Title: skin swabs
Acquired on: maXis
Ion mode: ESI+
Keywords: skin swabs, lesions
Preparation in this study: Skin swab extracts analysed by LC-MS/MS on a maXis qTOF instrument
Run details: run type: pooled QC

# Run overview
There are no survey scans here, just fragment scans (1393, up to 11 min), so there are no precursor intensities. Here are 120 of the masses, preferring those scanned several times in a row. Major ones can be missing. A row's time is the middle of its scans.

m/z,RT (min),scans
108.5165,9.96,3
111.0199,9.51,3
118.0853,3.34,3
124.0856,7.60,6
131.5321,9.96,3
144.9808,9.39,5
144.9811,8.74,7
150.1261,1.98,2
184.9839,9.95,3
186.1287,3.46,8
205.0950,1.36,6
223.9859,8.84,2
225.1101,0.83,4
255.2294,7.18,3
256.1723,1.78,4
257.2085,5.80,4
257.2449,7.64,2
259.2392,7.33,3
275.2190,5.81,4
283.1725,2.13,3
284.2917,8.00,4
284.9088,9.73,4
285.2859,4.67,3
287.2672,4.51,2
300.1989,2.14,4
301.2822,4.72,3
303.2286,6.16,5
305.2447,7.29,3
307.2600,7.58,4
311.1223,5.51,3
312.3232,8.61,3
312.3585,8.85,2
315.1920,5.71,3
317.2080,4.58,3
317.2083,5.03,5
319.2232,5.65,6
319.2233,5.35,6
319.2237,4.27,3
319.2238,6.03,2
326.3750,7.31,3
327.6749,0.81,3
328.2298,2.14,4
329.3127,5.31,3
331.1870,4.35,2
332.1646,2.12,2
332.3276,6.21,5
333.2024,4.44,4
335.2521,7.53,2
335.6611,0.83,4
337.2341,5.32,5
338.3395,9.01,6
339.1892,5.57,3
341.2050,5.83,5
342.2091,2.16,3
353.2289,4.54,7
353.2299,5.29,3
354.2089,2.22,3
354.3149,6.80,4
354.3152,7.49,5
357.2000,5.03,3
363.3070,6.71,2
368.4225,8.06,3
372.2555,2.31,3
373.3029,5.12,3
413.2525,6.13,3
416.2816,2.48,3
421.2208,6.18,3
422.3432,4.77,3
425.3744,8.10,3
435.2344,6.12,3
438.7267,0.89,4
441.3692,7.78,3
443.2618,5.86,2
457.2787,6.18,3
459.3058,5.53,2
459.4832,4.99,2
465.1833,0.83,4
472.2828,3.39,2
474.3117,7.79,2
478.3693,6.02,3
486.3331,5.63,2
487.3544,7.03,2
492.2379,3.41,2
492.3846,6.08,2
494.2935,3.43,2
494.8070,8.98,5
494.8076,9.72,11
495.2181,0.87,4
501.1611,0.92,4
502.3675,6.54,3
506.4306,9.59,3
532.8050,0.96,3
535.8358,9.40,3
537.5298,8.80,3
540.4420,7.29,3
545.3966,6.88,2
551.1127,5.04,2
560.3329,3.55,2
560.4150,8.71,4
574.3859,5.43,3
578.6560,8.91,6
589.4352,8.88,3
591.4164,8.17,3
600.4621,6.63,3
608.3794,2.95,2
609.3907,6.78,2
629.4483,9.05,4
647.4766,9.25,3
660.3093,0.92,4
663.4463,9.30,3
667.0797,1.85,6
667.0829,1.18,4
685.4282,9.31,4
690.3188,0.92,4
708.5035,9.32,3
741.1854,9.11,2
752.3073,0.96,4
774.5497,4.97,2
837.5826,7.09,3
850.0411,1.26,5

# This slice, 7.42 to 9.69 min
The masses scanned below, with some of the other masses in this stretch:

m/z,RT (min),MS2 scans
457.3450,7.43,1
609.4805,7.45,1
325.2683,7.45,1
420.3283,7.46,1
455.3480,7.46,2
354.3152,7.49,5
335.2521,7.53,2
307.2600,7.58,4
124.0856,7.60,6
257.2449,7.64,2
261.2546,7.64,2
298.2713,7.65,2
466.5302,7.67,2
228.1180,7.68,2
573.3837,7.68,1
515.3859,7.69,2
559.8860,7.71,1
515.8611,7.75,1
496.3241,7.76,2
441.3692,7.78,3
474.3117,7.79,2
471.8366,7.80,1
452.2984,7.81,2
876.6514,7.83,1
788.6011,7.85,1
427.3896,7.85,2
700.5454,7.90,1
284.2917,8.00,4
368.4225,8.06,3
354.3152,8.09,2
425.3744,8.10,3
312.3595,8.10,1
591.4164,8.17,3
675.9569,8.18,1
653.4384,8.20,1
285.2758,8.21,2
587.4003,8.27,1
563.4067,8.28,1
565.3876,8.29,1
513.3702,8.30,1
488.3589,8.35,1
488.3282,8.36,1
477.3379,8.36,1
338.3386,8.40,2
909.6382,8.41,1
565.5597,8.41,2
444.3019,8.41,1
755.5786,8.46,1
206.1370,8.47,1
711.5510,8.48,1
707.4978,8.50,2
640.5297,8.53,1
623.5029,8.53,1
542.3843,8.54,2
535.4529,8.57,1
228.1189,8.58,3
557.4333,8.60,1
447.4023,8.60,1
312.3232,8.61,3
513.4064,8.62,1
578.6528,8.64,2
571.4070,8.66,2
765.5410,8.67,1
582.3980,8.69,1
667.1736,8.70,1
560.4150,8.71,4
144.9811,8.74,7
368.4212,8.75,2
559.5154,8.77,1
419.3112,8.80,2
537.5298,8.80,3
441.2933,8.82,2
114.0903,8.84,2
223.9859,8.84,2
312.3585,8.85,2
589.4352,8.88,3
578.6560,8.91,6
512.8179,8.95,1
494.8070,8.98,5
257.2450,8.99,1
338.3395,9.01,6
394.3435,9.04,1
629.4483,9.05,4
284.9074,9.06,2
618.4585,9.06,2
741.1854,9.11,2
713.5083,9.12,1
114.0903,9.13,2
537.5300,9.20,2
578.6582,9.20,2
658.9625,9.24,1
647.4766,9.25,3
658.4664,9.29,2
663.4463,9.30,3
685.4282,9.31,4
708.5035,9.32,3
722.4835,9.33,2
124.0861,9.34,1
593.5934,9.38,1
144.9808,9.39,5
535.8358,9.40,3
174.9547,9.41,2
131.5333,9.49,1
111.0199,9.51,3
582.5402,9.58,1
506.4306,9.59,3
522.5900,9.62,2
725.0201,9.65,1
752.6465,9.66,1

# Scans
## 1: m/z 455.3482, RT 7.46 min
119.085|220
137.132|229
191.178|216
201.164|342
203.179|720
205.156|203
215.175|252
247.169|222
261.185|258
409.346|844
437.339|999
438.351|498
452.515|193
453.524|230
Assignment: Best ion formula, uncertain: C30H47O3+. Confidence 0.80.
Fragment ions: 437.339 = C30H45O2+ (loss of H2O) | 409.346 = C29H45O+ (loss of CH2O2) | 261.185 = C17H25O2+ (loss of C13H22O) | 247.169 = C16H23O2+ | 205.156 = C14H21O+ | 203.179 = C15H23+ | 201.164 = C15H21+ | 191.178 = C14H23+ | 137.132 = C10H17+ | 119.085 = C9H11+

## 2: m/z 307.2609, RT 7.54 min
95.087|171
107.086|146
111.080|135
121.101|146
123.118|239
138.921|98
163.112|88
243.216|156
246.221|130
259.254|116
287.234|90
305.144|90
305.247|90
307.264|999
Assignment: Best ion formula, uncertain: C20H35O2+. A better scan would help confirm this. Confidence 0.82.
Fragment ions: 307.264 = C20H35O2+ precursor | 163.112 = C11H15O+ (loss of C9H20O) | 123.118 = C9H15+ (loss of C11H20O2) | 121.101 = C9H13+ (loss of C11H22O2) | 111.080 = C7H11O+ (loss of C13H24O) | 107.086 = C8H11+ | 95.087 = C7H11+

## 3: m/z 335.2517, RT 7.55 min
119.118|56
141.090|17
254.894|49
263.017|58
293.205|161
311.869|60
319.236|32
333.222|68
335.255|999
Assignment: Precursor loses C3H6 to 293.205. Fragments with one fitting formula: 119.118 C5H15N2O+.

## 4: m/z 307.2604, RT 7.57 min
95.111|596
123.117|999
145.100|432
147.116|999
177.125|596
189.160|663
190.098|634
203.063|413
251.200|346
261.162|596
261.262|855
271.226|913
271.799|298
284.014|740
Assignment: Best ion formula, uncertain: C20H35O2+. A better scan would help confirm this.

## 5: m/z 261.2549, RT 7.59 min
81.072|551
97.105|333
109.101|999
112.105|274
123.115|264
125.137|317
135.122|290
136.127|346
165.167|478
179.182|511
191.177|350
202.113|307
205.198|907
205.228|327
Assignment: Ion formula C19H33+; adduct and structure open. A better scan would help confirm this. Much of the strong signal is not assigned to this ion.

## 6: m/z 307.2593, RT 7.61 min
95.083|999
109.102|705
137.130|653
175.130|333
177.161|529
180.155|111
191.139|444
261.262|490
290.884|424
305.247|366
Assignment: Best ion formula, uncertain: C20H35O2+. A better scan would help confirm this.

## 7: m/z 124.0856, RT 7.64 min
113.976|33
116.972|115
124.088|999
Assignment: Best ion formula, uncertain: C6H10N3+. A better scan would help confirm this.

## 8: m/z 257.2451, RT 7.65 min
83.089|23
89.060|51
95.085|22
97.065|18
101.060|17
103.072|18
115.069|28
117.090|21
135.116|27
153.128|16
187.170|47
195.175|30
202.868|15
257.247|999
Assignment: Best ion formula, uncertain: C16H33O2+. Confidence 0.84.
Possible structures for C16H32O2 [M+H]+ (probability): Methyl pentadecanoate, CCCCCCCCCCCCCCC(=O)OC, p=34% | Palmitic acid, CCCCCCCCCCCCCCCC(=O)O, p=3% | none of these, p=63%
Fragment ions: 257.247 = C16H33O2+ precursor | 195.175 = C13H23O+ | 187.170 = C11H23O2+ (loss of C5H10) | 135.116 = C10H15+ | 117.090 = C6H13O2+ (loss of C10H20) | 101.060 = C5H9O2+ (loss of C11H24) | 97.065 = C6H9O+ | 95.085 = C7H11+

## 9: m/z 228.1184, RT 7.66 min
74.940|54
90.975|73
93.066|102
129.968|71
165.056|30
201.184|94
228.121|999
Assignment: Best ion formula, uncertain: C9H19NNaO4+. Another ion of the same compound would help confirm this.

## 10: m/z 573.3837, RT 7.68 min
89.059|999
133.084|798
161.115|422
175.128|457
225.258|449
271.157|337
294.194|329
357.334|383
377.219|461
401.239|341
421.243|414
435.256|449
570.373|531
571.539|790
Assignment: Fragments with one fitting formula: 89.059 C4H9O2+.

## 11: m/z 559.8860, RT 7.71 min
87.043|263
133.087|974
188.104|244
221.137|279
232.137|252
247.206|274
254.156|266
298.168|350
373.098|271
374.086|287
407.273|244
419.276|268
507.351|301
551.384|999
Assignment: Fragments with one fitting formula: 87.043 C4H7O2+.

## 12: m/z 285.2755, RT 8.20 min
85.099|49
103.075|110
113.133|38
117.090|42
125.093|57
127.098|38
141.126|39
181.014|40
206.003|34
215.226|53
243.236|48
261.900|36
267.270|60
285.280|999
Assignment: Ion formula C18H37O2+; adduct and structure open. A better scan would help confirm this.

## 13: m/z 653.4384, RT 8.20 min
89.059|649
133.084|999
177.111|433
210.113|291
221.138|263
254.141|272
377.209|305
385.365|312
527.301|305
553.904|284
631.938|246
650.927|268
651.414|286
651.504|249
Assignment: Fragments with one fitting formula: 89.059 C4H9O2+.

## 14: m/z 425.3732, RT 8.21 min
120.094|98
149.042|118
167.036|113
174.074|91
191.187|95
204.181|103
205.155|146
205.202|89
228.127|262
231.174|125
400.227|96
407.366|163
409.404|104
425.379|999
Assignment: Best ion formula, uncertain: C30H49O+. A better scan would help confirm this.

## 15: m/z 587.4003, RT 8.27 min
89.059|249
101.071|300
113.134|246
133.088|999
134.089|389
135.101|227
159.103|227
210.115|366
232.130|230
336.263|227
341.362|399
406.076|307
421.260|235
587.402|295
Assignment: Fragments with one fitting formula: 113.134 C8H17+, 101.071 C4H9N2O+, 89.059 C4H9O2+.

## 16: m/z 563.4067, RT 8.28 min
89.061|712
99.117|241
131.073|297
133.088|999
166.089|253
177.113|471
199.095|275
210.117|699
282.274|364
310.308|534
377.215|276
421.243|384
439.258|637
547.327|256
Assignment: Fragments with one fitting formula: 99.117 C7H15+, 89.061 C4H9O2+.

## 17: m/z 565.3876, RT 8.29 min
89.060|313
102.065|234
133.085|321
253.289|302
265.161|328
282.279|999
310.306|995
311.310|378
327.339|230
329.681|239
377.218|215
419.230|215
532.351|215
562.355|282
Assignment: Fragments with one fitting formula: 89.060 C4H9O2+.

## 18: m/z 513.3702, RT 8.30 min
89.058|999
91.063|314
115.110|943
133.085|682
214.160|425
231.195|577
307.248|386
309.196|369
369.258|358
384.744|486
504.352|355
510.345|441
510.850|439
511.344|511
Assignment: Fragments with one fitting formula: 89.058 C4H9O2+.

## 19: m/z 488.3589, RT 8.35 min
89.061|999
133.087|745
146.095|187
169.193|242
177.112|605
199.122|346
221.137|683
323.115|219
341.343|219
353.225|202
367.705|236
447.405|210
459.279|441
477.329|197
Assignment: Best ion formula, uncertain: C26H50NO7+. This spectrum alone may not be enough to confirm it. Confidence 0.53.
Fragment ions: 341.343 = C22H45O2+ (loss of C4H5NO5) | 169.193 = C12H25+

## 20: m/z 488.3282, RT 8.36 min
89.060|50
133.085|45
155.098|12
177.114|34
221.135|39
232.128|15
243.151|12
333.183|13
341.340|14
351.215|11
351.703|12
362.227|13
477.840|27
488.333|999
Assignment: Fragments with one fitting formula: 89.060 C4H9O2+.

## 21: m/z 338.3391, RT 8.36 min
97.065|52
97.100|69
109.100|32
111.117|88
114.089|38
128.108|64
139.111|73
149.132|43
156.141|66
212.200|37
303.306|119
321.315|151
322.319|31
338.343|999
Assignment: Probably FA 22:1 amide, C22H43NO, as [M+H]+. Confidence 0.88.
Fragment ions: 338.343 = C22H44NO+ precursor | 321.315 = C22H41O+ (loss of NH3) | 303.306 = C22H39+ (loss of H2O + NH3) | 212.200 = C13H26NO+ (loss of C9H18) | 149.132 = C11H17+ | 139.111 = C9H15O+ (loss of C13H29N) | 128.108 = C7H14NO+ | 111.117 = C8H15+ | 109.100 = C8H13+ | 97.100 = C7H13+ | 97.065 = C6H9O+

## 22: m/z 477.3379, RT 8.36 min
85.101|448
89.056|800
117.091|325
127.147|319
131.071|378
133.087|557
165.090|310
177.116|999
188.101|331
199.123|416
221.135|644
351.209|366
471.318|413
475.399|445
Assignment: Fragments with one fitting formula: 127.147 C9H19+, 85.101 C6H13+.

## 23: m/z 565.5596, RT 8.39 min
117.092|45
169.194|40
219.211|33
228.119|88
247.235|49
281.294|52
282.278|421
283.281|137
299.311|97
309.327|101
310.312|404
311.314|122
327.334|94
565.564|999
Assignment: Tentatively N-[2-(hexadecanoylamino)ethyl]octadecanamide, CCCCCCCCCCCCCCCCCC(=O)NCCNC(=O)CCCCCCCCCCCCCCC or a related isomer (C36H72N2O2, [M+H]+). A better scan would help confirm this. Confidence 0.69.
Fragment ions: 327.334 = C20H43N2O+ | 310.312 = C20H40NO+ | 309.327 = C20H41N2+ | 282.278 = C18H36NO+ | 281.294 = C18H37N2+ | 247.235 = C13H31N2O2+ | 219.211 = C16H27+ | 169.194 = C12H25+ | 117.092 = C6H13O2+

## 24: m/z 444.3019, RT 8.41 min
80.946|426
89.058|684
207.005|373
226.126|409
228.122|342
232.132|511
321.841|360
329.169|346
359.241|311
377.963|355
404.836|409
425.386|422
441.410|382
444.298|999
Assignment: Fragments with one fitting formula: 89.058 C4H9O2+.

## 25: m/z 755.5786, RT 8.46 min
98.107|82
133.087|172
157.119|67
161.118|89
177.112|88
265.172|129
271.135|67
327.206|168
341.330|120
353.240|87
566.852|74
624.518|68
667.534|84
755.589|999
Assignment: Best ion formula, uncertain: C40H83O12+. A better scan would help confirm this.

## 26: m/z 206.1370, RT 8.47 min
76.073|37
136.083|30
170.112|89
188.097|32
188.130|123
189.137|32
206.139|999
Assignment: Ion formula C9H20NO4+; adduct and structure open. A better scan would help confirm this.

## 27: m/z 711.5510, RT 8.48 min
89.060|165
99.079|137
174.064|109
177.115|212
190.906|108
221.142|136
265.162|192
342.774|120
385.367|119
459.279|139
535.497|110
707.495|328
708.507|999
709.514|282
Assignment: Fragments with one fitting formula: 89.060 C4H9O2+.

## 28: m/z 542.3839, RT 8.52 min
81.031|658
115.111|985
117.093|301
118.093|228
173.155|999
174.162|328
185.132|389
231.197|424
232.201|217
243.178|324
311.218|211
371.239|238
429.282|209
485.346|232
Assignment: Fragments with one fitting formula: 174.162 C8H20N3O+, 117.093 C6H13O2+.

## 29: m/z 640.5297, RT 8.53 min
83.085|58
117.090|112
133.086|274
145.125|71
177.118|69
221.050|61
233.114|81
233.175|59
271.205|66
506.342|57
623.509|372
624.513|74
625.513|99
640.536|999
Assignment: Tentatively CCCCCCCCCCCCCCCCCCOCCOCCOCCOCCOCCOCCOCCOCCO or a related isomer (C34H70O9, [M+NH4]+). A better scan would help confirm this. Confidence 0.54.
Fragment ions: 640.536 = C34H74NO9+ precursor | 623.509 = C34H71O9+ (loss of NH3) | 271.205 = C19H27O+ | 233.175 = C12H25O4+ | 233.114 = C14H17O3+ | 117.090 = C6H13O2+ | 83.085 = C6H11+

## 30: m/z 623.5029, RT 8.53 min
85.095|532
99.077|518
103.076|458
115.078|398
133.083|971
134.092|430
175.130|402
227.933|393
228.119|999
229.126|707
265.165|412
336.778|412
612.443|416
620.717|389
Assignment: Comes out with scan 29, and together they fit one molecule, C34H70O9, as [M+NH4]+ there and [M+H]+ here. That would make the ion C34H71O9+.

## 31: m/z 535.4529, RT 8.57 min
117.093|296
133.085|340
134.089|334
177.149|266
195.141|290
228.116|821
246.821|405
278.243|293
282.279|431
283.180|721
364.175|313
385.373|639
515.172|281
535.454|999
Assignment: Best ion formula, uncertain: C30H63O7+. A better scan would help confirm this. Much of the strong signal is not assigned to this ion.

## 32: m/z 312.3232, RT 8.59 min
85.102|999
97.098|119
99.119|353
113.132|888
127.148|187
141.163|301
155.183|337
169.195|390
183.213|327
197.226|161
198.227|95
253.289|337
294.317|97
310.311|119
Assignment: Best ion formula, uncertain: C20H42NO+. A better scan would help confirm this. Confidence 0.75.
Fragment ions: 294.317 = C20H40N+ (loss of H2O) | 253.289 = C18H37+ (loss of C2H5NO) | 197.226 = C14H29+ (loss of C6H13NO) | 169.195 = C12H25+ (loss of C8H17NO) | 141.163 = C10H21+ (loss of C10H21NO) | 127.148 = C9H19+ (loss of C11H23NO) | 113.132 = C8H17+ (loss of C12H25NO) | 99.119 = C7H15+ | 85.102 = C6H13+

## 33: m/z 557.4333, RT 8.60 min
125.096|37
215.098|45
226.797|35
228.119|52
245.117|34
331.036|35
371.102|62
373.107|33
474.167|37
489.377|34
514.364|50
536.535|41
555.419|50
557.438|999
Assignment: Best ion formula, uncertain: C30H62NaO7+. Another ion of the same compound would help confirm this.

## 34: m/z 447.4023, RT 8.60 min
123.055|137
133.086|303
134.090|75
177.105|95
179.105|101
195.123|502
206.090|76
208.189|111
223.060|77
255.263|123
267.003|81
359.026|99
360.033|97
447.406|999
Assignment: Ion formula C26H55O5+; adduct and structure open. A better scan would help confirm this.

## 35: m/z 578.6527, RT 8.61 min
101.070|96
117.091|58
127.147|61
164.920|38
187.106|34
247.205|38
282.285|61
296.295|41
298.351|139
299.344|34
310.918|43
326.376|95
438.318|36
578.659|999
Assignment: Fragments with one fitting formula: 127.147 C9H19+, 101.070 C4H9N2O+.

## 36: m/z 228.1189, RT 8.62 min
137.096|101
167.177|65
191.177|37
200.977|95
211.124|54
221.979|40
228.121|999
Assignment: Ion formula C9H19NNaO4+; adduct and structure open. Another ion of the same compound would help confirm this.

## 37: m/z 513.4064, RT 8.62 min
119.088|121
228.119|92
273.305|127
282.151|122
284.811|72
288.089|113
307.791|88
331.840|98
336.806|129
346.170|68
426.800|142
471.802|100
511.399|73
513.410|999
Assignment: Best ion formula, uncertain: C28H58NaO6+. Another ion of the same compound would help confirm this.

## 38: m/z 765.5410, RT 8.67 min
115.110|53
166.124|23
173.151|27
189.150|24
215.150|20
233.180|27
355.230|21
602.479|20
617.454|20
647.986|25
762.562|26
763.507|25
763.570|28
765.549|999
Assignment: Best ion formula, uncertain: C42H79NaO8P+. Another ion of the same compound would help confirm this.

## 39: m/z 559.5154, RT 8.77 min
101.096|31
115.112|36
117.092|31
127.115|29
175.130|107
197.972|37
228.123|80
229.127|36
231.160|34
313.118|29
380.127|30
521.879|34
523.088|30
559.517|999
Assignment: Ion formula C34H68N2NaO2+; adduct and structure open. Another ion of the same compound would help confirm this.

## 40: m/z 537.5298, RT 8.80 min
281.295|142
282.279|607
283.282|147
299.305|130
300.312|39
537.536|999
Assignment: Tentatively N-[2-(hexadecanoylamino)ethyl]hexadecanamide, CCCCCCCCCCCCCCCC(=O)NCCNC(=O)CCCCCCCCCCCCCCC or a related isomer (C34H68N2O2, [M+H]+). Confidence 0.68. Likely class: Fatty Acyls.
Fragment ions: 537.536 = C34H69N2O2+ precursor | 299.305 = C18H39N2O+ | 282.279 = C18H36NO+ | 281.295 = C18H37N2+

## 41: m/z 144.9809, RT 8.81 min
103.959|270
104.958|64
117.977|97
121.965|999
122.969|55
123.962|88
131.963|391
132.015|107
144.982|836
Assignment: Reads as iron adduct ion (FeC3H7NO2+). A better scan would help confirm this. Confidence 0.93.

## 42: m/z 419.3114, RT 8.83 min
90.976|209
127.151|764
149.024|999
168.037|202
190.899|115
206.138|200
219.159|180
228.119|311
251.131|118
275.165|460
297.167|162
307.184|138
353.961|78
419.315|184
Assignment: Best ion formula, uncertain: C26H43O4+. A better scan would help confirm this. Much of the strong signal is not assigned to this ion.

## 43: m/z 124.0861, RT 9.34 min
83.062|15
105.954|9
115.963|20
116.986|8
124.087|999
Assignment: Best ion formula, uncertain: C6H10N3+. A better scan would help confirm this.

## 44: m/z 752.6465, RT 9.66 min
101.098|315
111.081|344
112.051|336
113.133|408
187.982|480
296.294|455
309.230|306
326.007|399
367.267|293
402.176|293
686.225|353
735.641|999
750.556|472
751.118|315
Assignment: Fragments with one fitting formula: 113.133 C8H17+, 101.098 C6H13O+.

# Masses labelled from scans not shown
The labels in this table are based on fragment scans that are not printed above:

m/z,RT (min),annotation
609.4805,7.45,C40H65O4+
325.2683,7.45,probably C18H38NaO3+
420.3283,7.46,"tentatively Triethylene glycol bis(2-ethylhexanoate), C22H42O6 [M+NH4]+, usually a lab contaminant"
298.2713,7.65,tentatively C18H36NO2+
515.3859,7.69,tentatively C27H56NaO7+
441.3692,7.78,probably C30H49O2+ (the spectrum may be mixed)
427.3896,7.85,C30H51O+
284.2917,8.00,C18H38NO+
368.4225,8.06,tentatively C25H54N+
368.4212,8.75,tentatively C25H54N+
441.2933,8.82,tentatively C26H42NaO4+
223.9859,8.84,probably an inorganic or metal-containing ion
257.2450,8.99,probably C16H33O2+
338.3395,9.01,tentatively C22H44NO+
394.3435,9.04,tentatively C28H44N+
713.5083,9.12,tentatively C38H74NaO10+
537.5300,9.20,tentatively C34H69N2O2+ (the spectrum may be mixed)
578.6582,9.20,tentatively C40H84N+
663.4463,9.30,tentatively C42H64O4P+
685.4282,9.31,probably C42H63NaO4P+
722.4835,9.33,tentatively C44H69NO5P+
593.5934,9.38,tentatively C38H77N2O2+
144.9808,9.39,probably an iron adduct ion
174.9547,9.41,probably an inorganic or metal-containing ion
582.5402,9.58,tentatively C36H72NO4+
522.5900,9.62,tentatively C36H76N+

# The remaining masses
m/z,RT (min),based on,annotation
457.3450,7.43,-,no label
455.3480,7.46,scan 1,tentatively C30H47O3+
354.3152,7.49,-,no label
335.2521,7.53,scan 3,no label
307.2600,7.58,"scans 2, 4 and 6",tentatively C20H35O2+
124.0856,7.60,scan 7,tentatively C6H10N3+
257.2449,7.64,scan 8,tentatively C16H33O2+
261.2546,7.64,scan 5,probably C19H33+ (the spectrum may be mixed)
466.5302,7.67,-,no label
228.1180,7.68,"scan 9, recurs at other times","tentatively C9H19NNaO4+ (perhaps background, or a peak's tail)"
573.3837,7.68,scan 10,no label
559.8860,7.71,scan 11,no label
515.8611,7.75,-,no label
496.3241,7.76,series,"likely a PEG-type polymer or detergent, one of a series with steps of C2H4O"
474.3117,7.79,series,"likely a PEG-type polymer or detergent, one of a series with steps of C2H4O"
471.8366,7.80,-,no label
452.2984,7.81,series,"likely a PEG-type polymer or detergent, one of a series with steps of C2H4O"
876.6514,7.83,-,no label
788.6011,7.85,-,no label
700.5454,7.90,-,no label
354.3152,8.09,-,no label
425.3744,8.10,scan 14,tentatively C30H49O+
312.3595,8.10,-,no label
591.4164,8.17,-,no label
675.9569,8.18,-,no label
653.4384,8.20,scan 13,no label
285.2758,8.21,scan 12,probably C18H37O2+
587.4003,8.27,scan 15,no label
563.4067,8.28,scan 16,no label
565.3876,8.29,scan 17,no label
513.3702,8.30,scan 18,no label
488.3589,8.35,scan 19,tentatively C26H50NO7+
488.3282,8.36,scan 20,no label
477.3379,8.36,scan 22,no label
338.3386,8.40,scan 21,"likely FA 22:1 amide, C22H43NO [M+H]+, usually a lab contaminant"
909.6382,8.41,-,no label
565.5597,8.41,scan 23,"tentatively N-[2-(hexadecanoylamino)ethyl]octadecanamide or an isomer, C36H72N2O2 [M+H]+, usually a lab contaminant"
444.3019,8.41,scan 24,no label
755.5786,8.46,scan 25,tentatively C40H83O12+
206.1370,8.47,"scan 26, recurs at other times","probably C9H20NO4+ (perhaps background, or a peak's tail)"
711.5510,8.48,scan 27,no label
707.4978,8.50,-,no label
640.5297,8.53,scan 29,"tentatively CCCCCCCCCCCCCCCCCCOCCOCCOCCOCCOCCOCCOCCOCCO or an isomer, C34H70O9 [M+NH4]+, usually a lab contaminant"
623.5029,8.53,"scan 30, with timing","probably [M+H]+ of the molecule that gives 640.5297 (tentatively CCCCCCCCCCCCCCCCCCOCCOCCOCCOCCOCCOCCOCCOCCO or an isomer), usually a lab contaminant"
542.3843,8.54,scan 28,no label
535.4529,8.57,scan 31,tentatively C30H63O7+ (the spectrum may be mixed)
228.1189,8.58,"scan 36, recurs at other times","probably C9H19NNaO4+ (perhaps background, or a peak's tail)"
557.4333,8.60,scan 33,tentatively C30H62NaO7+
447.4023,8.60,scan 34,probably C26H55O5+
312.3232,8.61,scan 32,tentatively C20H42NO+
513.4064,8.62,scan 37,tentatively C28H58NaO6+
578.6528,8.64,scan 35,no label
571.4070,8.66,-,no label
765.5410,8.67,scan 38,tentatively C42H79NaO8P+
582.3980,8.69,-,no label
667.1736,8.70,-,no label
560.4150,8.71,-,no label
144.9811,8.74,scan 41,probably an iron adduct ion
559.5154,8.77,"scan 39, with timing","probably [M+Na]+ of the molecule that gives 537.5298 (tentatively N-[2-(hexadecanoylamino)ethyl]hexadecanamide or an isomer), usually a lab contaminant"
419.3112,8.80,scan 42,tentatively C26H43O4+ (the spectrum may be mixed)
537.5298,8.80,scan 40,"tentatively N-[2-(hexadecanoylamino)ethyl]hexadecanamide or an isomer, C34H68N2O2 [M+H]+, usually a lab contaminant"
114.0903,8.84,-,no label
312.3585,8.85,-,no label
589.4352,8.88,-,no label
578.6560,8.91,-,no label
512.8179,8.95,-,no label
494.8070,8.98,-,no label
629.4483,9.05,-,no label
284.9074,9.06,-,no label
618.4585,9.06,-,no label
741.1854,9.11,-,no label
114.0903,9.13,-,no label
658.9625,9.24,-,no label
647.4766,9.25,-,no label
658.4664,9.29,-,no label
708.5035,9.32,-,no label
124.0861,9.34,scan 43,tentatively C6H10N3+
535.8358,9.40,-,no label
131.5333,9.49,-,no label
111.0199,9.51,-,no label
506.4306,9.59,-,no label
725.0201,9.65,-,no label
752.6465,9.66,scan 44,no label

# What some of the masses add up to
- At 8.53 min, 2 masses probably come from one molecule, tentatively CCCCCCCCCCCCCCCCCCOCCOCCOCCOCCOCCOCCOCCOCCO or an isomer (C34H70O9), usually a lab contaminant: 640.5297 [M+NH4]+ and 623.5029 [M+H]+.
- At 8.80 min, 2 masses probably come from one molecule, tentatively N-[2-(hexadecanoylamino)ethyl]hexadecanamide or an isomer (C34H68N2O2), usually a lab contaminant: 537.5298 [M+H]+ and 559.5154 [M+Na]+.